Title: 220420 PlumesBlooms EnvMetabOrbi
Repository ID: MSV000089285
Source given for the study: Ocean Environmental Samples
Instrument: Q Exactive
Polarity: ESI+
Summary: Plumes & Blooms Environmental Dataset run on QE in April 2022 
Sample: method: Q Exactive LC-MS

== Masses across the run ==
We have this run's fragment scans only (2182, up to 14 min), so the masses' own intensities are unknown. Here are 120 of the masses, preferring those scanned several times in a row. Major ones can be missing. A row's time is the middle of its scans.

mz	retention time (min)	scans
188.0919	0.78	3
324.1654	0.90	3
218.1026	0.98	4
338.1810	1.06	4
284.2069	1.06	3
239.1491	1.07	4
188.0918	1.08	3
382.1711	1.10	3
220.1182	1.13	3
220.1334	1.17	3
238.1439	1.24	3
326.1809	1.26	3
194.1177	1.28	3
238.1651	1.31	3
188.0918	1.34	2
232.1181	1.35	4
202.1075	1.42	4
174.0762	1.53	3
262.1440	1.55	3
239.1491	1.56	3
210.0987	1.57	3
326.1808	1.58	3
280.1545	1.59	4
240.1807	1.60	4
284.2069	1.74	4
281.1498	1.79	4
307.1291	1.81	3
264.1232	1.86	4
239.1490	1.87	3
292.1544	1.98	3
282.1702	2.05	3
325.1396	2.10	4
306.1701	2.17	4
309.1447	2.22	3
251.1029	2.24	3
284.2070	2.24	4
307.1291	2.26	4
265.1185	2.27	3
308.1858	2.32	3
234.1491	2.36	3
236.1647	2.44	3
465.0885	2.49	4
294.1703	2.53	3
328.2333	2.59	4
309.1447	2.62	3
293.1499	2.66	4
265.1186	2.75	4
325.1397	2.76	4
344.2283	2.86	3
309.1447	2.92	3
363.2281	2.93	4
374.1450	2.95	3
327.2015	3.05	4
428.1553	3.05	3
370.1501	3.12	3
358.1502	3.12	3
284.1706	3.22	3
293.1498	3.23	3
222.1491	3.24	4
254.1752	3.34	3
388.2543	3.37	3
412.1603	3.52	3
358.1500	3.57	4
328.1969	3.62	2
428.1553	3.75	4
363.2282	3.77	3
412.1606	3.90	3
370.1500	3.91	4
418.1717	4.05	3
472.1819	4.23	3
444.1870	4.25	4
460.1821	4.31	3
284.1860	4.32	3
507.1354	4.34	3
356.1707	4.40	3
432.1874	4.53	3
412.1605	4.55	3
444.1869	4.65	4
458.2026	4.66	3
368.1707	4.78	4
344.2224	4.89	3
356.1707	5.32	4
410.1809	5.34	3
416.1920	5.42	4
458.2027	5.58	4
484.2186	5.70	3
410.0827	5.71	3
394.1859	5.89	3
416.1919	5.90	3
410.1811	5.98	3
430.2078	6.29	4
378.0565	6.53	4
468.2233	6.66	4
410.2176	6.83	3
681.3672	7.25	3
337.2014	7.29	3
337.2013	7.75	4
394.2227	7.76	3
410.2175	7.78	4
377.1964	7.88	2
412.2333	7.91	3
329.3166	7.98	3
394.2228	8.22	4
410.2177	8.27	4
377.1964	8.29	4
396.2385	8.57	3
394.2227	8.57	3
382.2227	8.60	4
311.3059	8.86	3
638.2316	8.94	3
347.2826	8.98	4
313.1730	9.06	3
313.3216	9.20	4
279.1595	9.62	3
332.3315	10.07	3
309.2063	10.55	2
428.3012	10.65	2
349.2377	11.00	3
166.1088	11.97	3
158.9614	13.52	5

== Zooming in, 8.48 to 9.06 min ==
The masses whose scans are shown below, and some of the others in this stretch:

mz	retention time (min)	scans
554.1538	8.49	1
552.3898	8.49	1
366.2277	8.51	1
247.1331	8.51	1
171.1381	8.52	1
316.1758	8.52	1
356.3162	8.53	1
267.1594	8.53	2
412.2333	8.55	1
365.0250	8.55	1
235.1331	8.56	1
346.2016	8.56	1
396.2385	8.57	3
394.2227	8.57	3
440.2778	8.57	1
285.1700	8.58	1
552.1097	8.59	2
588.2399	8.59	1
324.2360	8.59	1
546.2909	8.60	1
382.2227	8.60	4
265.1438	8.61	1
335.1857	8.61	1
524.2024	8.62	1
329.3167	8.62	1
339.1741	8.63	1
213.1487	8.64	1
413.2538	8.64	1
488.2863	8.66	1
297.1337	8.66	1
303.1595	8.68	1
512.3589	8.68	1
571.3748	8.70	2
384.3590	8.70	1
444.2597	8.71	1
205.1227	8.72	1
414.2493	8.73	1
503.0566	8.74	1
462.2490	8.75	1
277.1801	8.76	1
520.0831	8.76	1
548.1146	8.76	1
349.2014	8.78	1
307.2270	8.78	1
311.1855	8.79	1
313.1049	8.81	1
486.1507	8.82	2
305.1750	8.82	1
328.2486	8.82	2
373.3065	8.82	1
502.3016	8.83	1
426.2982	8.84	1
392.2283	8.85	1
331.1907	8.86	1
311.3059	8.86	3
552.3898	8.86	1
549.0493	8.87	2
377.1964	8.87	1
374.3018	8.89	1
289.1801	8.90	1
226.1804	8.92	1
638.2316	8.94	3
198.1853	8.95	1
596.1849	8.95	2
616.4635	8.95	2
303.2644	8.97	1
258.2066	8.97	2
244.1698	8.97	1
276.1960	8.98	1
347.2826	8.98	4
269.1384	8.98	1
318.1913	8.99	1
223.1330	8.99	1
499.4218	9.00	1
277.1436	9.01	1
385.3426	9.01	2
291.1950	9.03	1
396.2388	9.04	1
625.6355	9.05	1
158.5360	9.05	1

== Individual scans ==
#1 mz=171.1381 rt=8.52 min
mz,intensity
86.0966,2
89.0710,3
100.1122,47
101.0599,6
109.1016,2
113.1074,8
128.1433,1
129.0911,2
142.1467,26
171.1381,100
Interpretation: C10H19O2+; most likely C10H18O2 as [M+H]+. No structure assigned.

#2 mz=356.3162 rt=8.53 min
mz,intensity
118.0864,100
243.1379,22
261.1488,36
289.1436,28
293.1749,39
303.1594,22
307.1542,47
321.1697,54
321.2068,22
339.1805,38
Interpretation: C21H42NO3+; most likely C21H41NO3 as [M+H]+. No structure assigned. Much of the strong signal is not assigned to this ion.

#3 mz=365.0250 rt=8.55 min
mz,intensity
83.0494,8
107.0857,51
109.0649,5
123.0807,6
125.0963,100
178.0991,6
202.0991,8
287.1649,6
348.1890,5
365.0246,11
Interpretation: Small ions: 125.0963 C8H13O+, 123.0807 C8H11O+, 109.0649 C7H9O+, 107.0857 C8H11+, 83.0494 C5H7O+. Candidate ion formulas, none certain: C14H14BrN4O3+ 0.30; C17H14ClO5S+ 0.23. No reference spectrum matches.

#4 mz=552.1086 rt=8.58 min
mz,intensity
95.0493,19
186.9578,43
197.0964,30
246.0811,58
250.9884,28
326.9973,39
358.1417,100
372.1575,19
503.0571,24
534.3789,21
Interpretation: Small ions: 95.0493 C6H7O+. No formula scored well. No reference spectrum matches.

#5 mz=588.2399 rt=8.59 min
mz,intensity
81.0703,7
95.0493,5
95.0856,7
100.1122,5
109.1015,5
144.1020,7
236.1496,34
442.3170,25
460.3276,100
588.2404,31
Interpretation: Small ions: 144.1020 C7H14NO2+, 109.1015 C8H13+, 100.1122 C6H14N+, 95.0856 C7H11+, 81.0703 C6H9+. No formula scored well. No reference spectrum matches.

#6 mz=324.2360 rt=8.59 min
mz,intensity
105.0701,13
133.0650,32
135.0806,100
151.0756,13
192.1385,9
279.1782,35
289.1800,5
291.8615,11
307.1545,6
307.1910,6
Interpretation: Tentative composition C19H34NOS+.
Peaks: 279.1782 C17H27OS+ loss of C2H7N | 192.1385 C12H18NO+ | 135.0806 C9H11O+ | 133.0650 C9H9O+ | 105.0701 C8H9+

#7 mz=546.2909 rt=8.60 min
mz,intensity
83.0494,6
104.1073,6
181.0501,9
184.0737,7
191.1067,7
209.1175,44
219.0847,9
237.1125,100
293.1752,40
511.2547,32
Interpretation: Tentative composition C26H44NO11+.
Peaks: 511.2547 C26H39O10+ loss of H2O + NH3 | 293.1752 C17H25O4+ | 237.1125 C13H17O4+ | 209.1175 C12H17O3+ | 191.1067 C12H15O2+ | 181.0501 C9H9O4+ | 83.0494 C5H7O+

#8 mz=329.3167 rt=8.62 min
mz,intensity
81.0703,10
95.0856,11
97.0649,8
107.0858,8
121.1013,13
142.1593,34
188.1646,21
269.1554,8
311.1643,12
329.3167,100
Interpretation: C19H41N2O2+; most likely C19H40N2O2 as [M+H]+. No structure assigned.
Peaks: 329.3167 C19H41N2O2+ precursor | 188.1646 C10H22NO2+ | 142.1593 C9H20N+ | 121.1013 C9H13+ | 107.0858 C8H11+ | 97.0649 C6H9O+ | 95.0856 C7H11+ | 81.0703 C6H9+

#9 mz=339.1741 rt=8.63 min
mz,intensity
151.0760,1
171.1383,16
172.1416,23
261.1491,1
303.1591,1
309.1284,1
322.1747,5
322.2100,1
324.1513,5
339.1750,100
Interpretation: Small ions: 171.1383 C10H19O2+, 151.0760 C9H11O2+. No formula scored well. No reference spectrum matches.

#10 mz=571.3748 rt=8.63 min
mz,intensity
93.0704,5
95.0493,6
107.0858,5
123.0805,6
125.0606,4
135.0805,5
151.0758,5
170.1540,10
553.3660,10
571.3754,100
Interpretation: Tentative composition C33H51N2O6+.
Peaks: 571.3754 C33H51N2O6+ precursor | 553.3660 C33H49N2O5+ loss of H2O | 170.1540 C10H20NO+ | 151.0758 C9H11O2+ | 135.0805 C9H11O+ | 125.0606 C7H9O2+ | 123.0805 C8H11O+ | 107.0858 C8H11+ | 95.0493 C6H7O+ | 93.0704 C7H9+

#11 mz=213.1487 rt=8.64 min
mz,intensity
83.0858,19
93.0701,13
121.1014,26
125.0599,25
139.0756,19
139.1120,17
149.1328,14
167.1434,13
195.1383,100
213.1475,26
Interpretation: C12H21O3+; most likely C12H20O3 as [M+H]+. No structure assigned.
Peaks: 213.1475 C12H21O3+ precursor | 195.1383 C12H19O2+ loss of H2O | 167.1434 C11H19O+ loss of CH2O2 | 149.1328 C11H17+ loss of CH2O2 + H2O | 139.1120 C9H15O+ loss of C3H6O2 | 139.0756 C8H11O2+ loss of C4H10O | 125.0599 C7H9O2+ loss of C5H12O | 121.1014 C9H13+ loss of C3H8O3 | 93.0701 C7H9+ | 83.0858 C6H11+

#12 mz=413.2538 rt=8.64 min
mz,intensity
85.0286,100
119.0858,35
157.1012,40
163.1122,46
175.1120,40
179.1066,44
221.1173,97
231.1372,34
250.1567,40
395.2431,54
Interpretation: Ion formula C22H37O7+; adduct and structure open.
Peaks: 395.2431 C22H35O6+ loss of H2O | 250.1567 C15H22O3+• | 221.1173 C13H17O3+ | 179.1066 C11H15O2+ | 175.1120 C12H15O+ | 163.1122 C11H15O+ | 157.1012 C12H13+ | 119.0858 C9H11+ | 85.0286 C4H5O2+

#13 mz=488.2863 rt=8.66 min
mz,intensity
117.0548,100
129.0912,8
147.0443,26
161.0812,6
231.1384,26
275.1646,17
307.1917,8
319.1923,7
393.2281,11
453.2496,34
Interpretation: C24H42NO9+; most likely C24H38O9 as [M+NH4]+. No structure assigned.
Peaks: 453.2496 C24H37O8+ loss of H2O + NH3 | 393.2281 C22H33O6+ | 307.1917 C18H27O4+ | 231.1384 C15H19O2+ | 161.0812 C7H13O4+ | 147.0443 C9H7O2+ | 129.0912 C7H13O2+ | 117.0548 C5H9O3+

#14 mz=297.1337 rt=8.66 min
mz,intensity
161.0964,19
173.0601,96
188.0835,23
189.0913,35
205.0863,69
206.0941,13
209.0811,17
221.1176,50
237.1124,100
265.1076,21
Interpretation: C15H21O6+; most likely C15H20O6 as [M+H]+. No structure assigned.
Peaks: 265.1076 C14H17O5+ loss of CH4O | 237.1124 C13H17O4+ loss of C2H4O2 | 221.1176 C13H17O3+ loss of C2H4O3 | 209.0811 C11H13O4+ loss of C4H8O2 | 206.0941 C12H14O3+• | 205.0863 C12H13O3+ loss of C3H8O3 | 189.0913 C12H13O2+ | 188.0835 C12H12O2+• | 161.0964 C11H13O+

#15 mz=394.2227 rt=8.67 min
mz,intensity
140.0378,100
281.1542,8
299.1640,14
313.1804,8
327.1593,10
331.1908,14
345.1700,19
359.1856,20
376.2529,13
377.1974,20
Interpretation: C21H32NO6+; most likely C21H28O6 as [M+NH4]+. No structure assigned. Much of the strong signal is not assigned to this ion.

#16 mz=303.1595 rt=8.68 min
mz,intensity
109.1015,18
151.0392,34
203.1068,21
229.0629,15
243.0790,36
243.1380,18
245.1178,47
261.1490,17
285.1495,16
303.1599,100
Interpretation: Ion formula C18H23O4+; adduct and structure open. This scan alone may not settle the call.
Peaks: 303.1599 C18H23O4+ precursor | 285.1495 C18H21O3+ loss of H2O | 261.1490 C16H21O3+ loss of C2H2O | 245.1178 C15H17O3+ loss of C3H6O | 243.1380 C16H19O2+ loss of C2H4O2 | 203.1068 C13H15O2+ | 151.0392 C8H7O3+ | 109.1015 C8H13+

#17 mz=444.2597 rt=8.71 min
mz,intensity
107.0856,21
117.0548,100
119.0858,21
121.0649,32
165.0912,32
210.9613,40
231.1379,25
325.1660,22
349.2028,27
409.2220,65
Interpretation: Mass differences fit H2O + NH3 to 409.2220. Small ions: 121.0649 C8H9O+, 119.0858 C9H11+, 117.0548 C5H9O3+, 107.0856 C8H11+. No formula scored well. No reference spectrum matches.

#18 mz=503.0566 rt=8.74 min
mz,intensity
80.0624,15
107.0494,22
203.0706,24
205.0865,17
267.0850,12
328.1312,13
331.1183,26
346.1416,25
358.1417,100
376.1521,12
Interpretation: Small ions: 107.0494 C7H7O+. No formula scored well. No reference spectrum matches.

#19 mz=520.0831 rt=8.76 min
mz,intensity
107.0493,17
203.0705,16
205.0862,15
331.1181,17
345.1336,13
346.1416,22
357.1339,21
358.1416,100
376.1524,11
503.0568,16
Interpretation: Mass differences fit NH3 to 503.0568. Small ions: 107.0493 C7H7O+. Candidate ion formulas, none certain: C25H23KNO7S+ 0.10; C24H23ClNO8S+ 0.09. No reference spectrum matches.

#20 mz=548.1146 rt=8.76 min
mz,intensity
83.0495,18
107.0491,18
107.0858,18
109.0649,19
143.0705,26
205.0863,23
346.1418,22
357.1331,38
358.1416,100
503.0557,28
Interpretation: Small ions: 143.0705 C7H11O3+, 109.0649 C7H9O+, 107.0858 C8H11+, 107.0491 C7H7O+, 83.0495 C5H7O+. Candidate ion formulas, none certain: C19H28NNaO14P+ 0.17. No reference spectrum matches.

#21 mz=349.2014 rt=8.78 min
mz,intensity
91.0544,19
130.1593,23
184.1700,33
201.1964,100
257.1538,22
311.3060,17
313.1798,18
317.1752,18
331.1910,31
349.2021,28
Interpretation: Ion formula C20H29O5+; adduct and structure open.
Peaks: 349.2021 C20H29O5+ precursor | 331.1910 C20H27O4+ loss of H2O | 317.1752 C19H25O4+ loss of CH4O | 313.1798 C20H25O3+ loss of 2 H2O | 257.1538 C17H21O2+ loss of C3H8O3 | 91.0544 C7H7+

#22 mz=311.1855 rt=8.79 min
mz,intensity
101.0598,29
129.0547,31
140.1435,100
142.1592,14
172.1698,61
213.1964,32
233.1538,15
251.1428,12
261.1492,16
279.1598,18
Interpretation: Tentative composition C17H27O5+. This scan alone may not settle the call.

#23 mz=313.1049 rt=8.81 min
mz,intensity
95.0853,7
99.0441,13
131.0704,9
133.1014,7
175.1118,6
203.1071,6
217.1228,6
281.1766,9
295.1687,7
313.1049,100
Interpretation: Tentative composition C16H18NaO5+. This ion alone may not settle the call.
Peaks: 313.1049 C16H18NaO5+ precursor | 217.1228 C14H17O2+ loss of C2HNaO3 | 203.1071 C13H15O2+ | 175.1118 C12H15O+ | 133.1014 C10H13+ | 131.0704 C6H11O3+ | 99.0441 C5H7O2+ | 95.0853 C7H11+

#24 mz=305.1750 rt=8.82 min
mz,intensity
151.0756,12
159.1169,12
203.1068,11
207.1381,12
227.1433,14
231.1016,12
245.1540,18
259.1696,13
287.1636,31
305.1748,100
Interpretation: Ion formula C18H25O4+; adduct and structure open.
Peaks: 305.1748 C18H25O4+ precursor | 259.1696 C17H23O2+ loss of CH2O2 | 245.1540 C16H21O2+ loss of C2H4O2 | 231.1016 C14H15O3+ loss of C4H10O | 227.1433 C16H19O+ loss of C2H6O3 | 207.1381 C13H19O2+ loss of C5H6O2 | 203.1068 C13H15O2+ | 159.1169 C12H15+ | 151.0756 C9H11O2+

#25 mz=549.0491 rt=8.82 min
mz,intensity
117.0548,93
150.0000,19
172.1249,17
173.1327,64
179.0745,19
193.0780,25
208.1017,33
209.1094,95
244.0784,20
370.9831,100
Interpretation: Small ions: 173.1327 C13H17+, 117.0548 C5H9O3+. No formula scored well. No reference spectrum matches.

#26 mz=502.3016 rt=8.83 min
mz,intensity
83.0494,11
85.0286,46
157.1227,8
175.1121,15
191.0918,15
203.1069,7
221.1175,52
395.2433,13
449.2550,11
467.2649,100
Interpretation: C25H44NO9+; most likely C25H40O9 as [M+NH4]+. No structure assigned.
Peaks: 467.2649 C25H39O8+ loss of H2O + NH3 | 449.2550 C25H37O7+ loss of 2 H2O + NH3 | 395.2433 C22H35O6+ | 221.1175 C13H17O3+ | 203.1069 C13H15O2+ | 191.0918 C8H15O5+ | 175.1121 C12H15O+ | 157.1227 C9H17O2+ | 85.0286 C4H5O2+ | 83.0494 C5H7O+

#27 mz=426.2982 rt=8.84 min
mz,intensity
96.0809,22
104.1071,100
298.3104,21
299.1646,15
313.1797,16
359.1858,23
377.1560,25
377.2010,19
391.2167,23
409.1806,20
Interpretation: A weak lead: LPC O-12:0, C20H44NO6P, [M+H]+. This scan alone may not settle the call.
Peaks: 298.3104 C19H40NO+ | 104.1071 C5H14NO+ | 96.0809 C6H10N+

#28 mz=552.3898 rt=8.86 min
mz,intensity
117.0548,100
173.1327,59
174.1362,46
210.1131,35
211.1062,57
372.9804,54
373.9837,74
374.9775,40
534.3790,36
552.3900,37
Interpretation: Tentative composition C31H54NO7+.
Peaks: 552.3900 C31H54NO7+ precursor | 534.3790 C31H52NO6+ loss of H2O | 210.1131 C11H16NO3+ | 173.1327 C13H17+ | 117.0548 C5H9O3+

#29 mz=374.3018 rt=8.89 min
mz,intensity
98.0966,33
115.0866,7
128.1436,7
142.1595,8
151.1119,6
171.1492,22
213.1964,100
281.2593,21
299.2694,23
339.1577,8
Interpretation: Tentative composition C19H40N3O4+.
Peaks: 299.2694 C17H35N2O2+ loss of C2H5NO2 | 281.2593 C17H33N2O+ loss of C2H7NO3 | 213.1964 C12H25N2O+ | 171.1492 C9H19N2O+ | 151.1119 C10H15O+ | 142.1595 C9H20N+ | 128.1436 C8H18N+ | 115.0866 C5H11N2O+ | 98.0966 C6H12N+

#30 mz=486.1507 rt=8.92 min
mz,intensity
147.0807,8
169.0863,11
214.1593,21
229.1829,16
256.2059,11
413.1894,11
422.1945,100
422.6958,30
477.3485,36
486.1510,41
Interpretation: Small ions: 169.0863 C9H13O3+. No formula scored well. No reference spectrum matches.

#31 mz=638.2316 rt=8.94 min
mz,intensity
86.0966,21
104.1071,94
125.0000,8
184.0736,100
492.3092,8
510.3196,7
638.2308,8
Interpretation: Small ions: 104.1071 C5H14NO+, 86.0966 C5H12N+. Often a marker: 104.1071 (choline); isomers are possible. No formula scored well. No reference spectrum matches.

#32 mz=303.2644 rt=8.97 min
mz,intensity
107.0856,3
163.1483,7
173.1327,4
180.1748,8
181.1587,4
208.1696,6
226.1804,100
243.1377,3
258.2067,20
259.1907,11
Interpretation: Tentative composition C16H35N2O3+.
Peaks: 258.2067 C14H28NO3+ loss of C2H7N | 226.1804 C13H24NO2+ | 208.1696 C13H22NO+ | 163.1483 C12H19+

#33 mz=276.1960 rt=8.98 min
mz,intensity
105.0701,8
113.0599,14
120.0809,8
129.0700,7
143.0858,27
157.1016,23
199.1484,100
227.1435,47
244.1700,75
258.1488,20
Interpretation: C17H26NO2+; most likely C17H25NO2 as [M+H]+. No structure assigned.
Peaks: 244.1700 C16H22NO+ loss of CH4O | 227.1435 C16H19O+ | 199.1484 C15H19+ loss of C2H7NO2 | 157.1016 C12H13+ | 143.0858 C11H11+ | 129.0700 C10H9+ | 120.0809 C8H10N+ | 113.0599 C6H9O2+ | 105.0701 C8H9+

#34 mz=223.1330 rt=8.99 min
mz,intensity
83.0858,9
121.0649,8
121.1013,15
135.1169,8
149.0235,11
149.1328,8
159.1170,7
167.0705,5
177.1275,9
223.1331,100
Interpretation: C13H19O3+; most likely C13H18O3 as [M+H]+. No structure assigned.
Peaks: 223.1331 C13H19O3+ precursor | 177.1275 C12H17O+ loss of CH2O2 | 167.0705 C9H11O3+ loss of C4H8 | 159.1170 C12H15+ loss of CH2O2 + H2O | 149.1328 C11H17+ loss of C2H2O3 | 135.1169 C10H15+ loss of C3H4O3 | 121.1013 C9H13+ | 121.0649 C8H9O+ | 83.0858 C6H11+

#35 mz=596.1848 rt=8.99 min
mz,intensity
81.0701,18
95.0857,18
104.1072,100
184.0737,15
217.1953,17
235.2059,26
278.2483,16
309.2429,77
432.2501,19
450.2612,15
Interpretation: Small ions: 104.1072 C5H14NO+, 95.0857 C7H11+, 81.0701 C6H9+. Often a marker: 104.1072 (choline); isomers are possible. No formula scored well. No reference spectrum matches.

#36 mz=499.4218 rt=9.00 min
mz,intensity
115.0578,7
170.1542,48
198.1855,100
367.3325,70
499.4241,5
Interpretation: Candidate ion formulas, none certain: C27H55N4O4+ 0.66. If right, neutral C27H54N4O4, [M+H]+. If C27H55N4O4+: fragment formulas: 367.3325 C22H43N2O2+, 198.1855 C12H24NO+, 170.1542 C10H20NO+. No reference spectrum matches.

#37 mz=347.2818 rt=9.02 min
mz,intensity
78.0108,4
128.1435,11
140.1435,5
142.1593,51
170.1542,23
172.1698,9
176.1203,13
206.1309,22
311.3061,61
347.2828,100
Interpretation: Mass differences fit HCl to 311.3061. Small ions: 172.1698 C10H22NO+, 170.1542 C10H20NO+, 142.1593 C9H20N+, 140.1435 C9H18N+, 128.1435 C8H18N+. No formula scored well. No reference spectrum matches.

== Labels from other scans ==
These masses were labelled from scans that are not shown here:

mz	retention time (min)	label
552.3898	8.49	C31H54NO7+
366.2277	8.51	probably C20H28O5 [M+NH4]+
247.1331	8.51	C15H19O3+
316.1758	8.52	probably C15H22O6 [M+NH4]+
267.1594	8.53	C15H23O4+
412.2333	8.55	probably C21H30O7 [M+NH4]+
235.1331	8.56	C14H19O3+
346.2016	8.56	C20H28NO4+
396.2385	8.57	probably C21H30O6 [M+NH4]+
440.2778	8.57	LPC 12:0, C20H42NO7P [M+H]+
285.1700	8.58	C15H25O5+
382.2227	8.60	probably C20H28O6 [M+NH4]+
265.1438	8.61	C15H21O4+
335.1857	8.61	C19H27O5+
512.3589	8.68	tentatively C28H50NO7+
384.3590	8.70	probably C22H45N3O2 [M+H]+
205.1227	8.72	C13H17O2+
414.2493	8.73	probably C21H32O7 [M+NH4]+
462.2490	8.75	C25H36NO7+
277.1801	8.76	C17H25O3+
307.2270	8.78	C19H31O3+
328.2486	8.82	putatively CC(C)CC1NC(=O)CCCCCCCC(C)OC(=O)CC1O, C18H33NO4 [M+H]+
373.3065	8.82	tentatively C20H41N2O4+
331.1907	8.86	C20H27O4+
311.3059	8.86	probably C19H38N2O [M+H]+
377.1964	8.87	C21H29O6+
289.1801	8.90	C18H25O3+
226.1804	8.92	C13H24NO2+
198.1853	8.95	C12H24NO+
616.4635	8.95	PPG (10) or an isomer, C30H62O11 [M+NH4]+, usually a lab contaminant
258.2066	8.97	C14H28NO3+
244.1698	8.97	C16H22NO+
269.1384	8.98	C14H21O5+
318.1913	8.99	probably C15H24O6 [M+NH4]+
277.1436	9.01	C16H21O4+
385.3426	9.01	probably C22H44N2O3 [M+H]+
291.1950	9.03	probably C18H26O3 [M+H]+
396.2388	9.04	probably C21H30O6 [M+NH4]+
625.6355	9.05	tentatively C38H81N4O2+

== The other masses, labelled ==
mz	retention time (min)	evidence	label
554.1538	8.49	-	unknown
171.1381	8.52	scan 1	probably C10H18O2 [M+H]+
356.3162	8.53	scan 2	probably C21H41NO3 [M+H]+ (the spectrum may be mixed)
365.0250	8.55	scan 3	unknown
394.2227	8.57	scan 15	probably C21H28O6 [M+NH4]+ (the spectrum may be mixed)
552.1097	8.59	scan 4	unknown
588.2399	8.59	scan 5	unknown
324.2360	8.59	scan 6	tentatively C19H34NOS+
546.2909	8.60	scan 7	tentatively C26H44NO11+
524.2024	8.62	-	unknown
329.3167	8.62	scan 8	probably C19H40N2O2 [M+H]+
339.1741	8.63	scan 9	unknown
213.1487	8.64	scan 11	probably C12H20O3 [M+H]+
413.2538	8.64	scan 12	C22H37O7+
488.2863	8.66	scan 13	probably C24H38O9 [M+NH4]+
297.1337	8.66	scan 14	probably C15H20O6 [M+H]+
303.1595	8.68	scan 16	probably C18H23O4+
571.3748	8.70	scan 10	tentatively C33H51N2O6+
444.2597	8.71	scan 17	unknown
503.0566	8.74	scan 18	unknown
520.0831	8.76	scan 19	unknown
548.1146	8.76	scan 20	unknown
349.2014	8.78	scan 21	C20H29O5+
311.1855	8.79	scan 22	tentatively C17H27O5+
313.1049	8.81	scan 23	tentatively C16H18NaO5+
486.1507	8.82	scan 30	unknown
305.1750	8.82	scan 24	C18H25O4+
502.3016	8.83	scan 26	probably C25H40O9 [M+NH4]+
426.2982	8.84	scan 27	tentatively LPC O-12:0, C20H44NO6P [M+H]+, often an added standard
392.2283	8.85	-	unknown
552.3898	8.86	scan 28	tentatively C31H54NO7+
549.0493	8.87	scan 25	unknown
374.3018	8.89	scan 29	tentatively C19H40N3O4+
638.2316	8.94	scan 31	unknown
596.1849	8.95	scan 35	unknown
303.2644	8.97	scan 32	tentatively C16H35N2O3+
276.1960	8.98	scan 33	probably C17H25NO2 [M+H]+
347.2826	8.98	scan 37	unknown
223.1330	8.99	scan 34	probably C13H18O3 [M+H]+
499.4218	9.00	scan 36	unknown
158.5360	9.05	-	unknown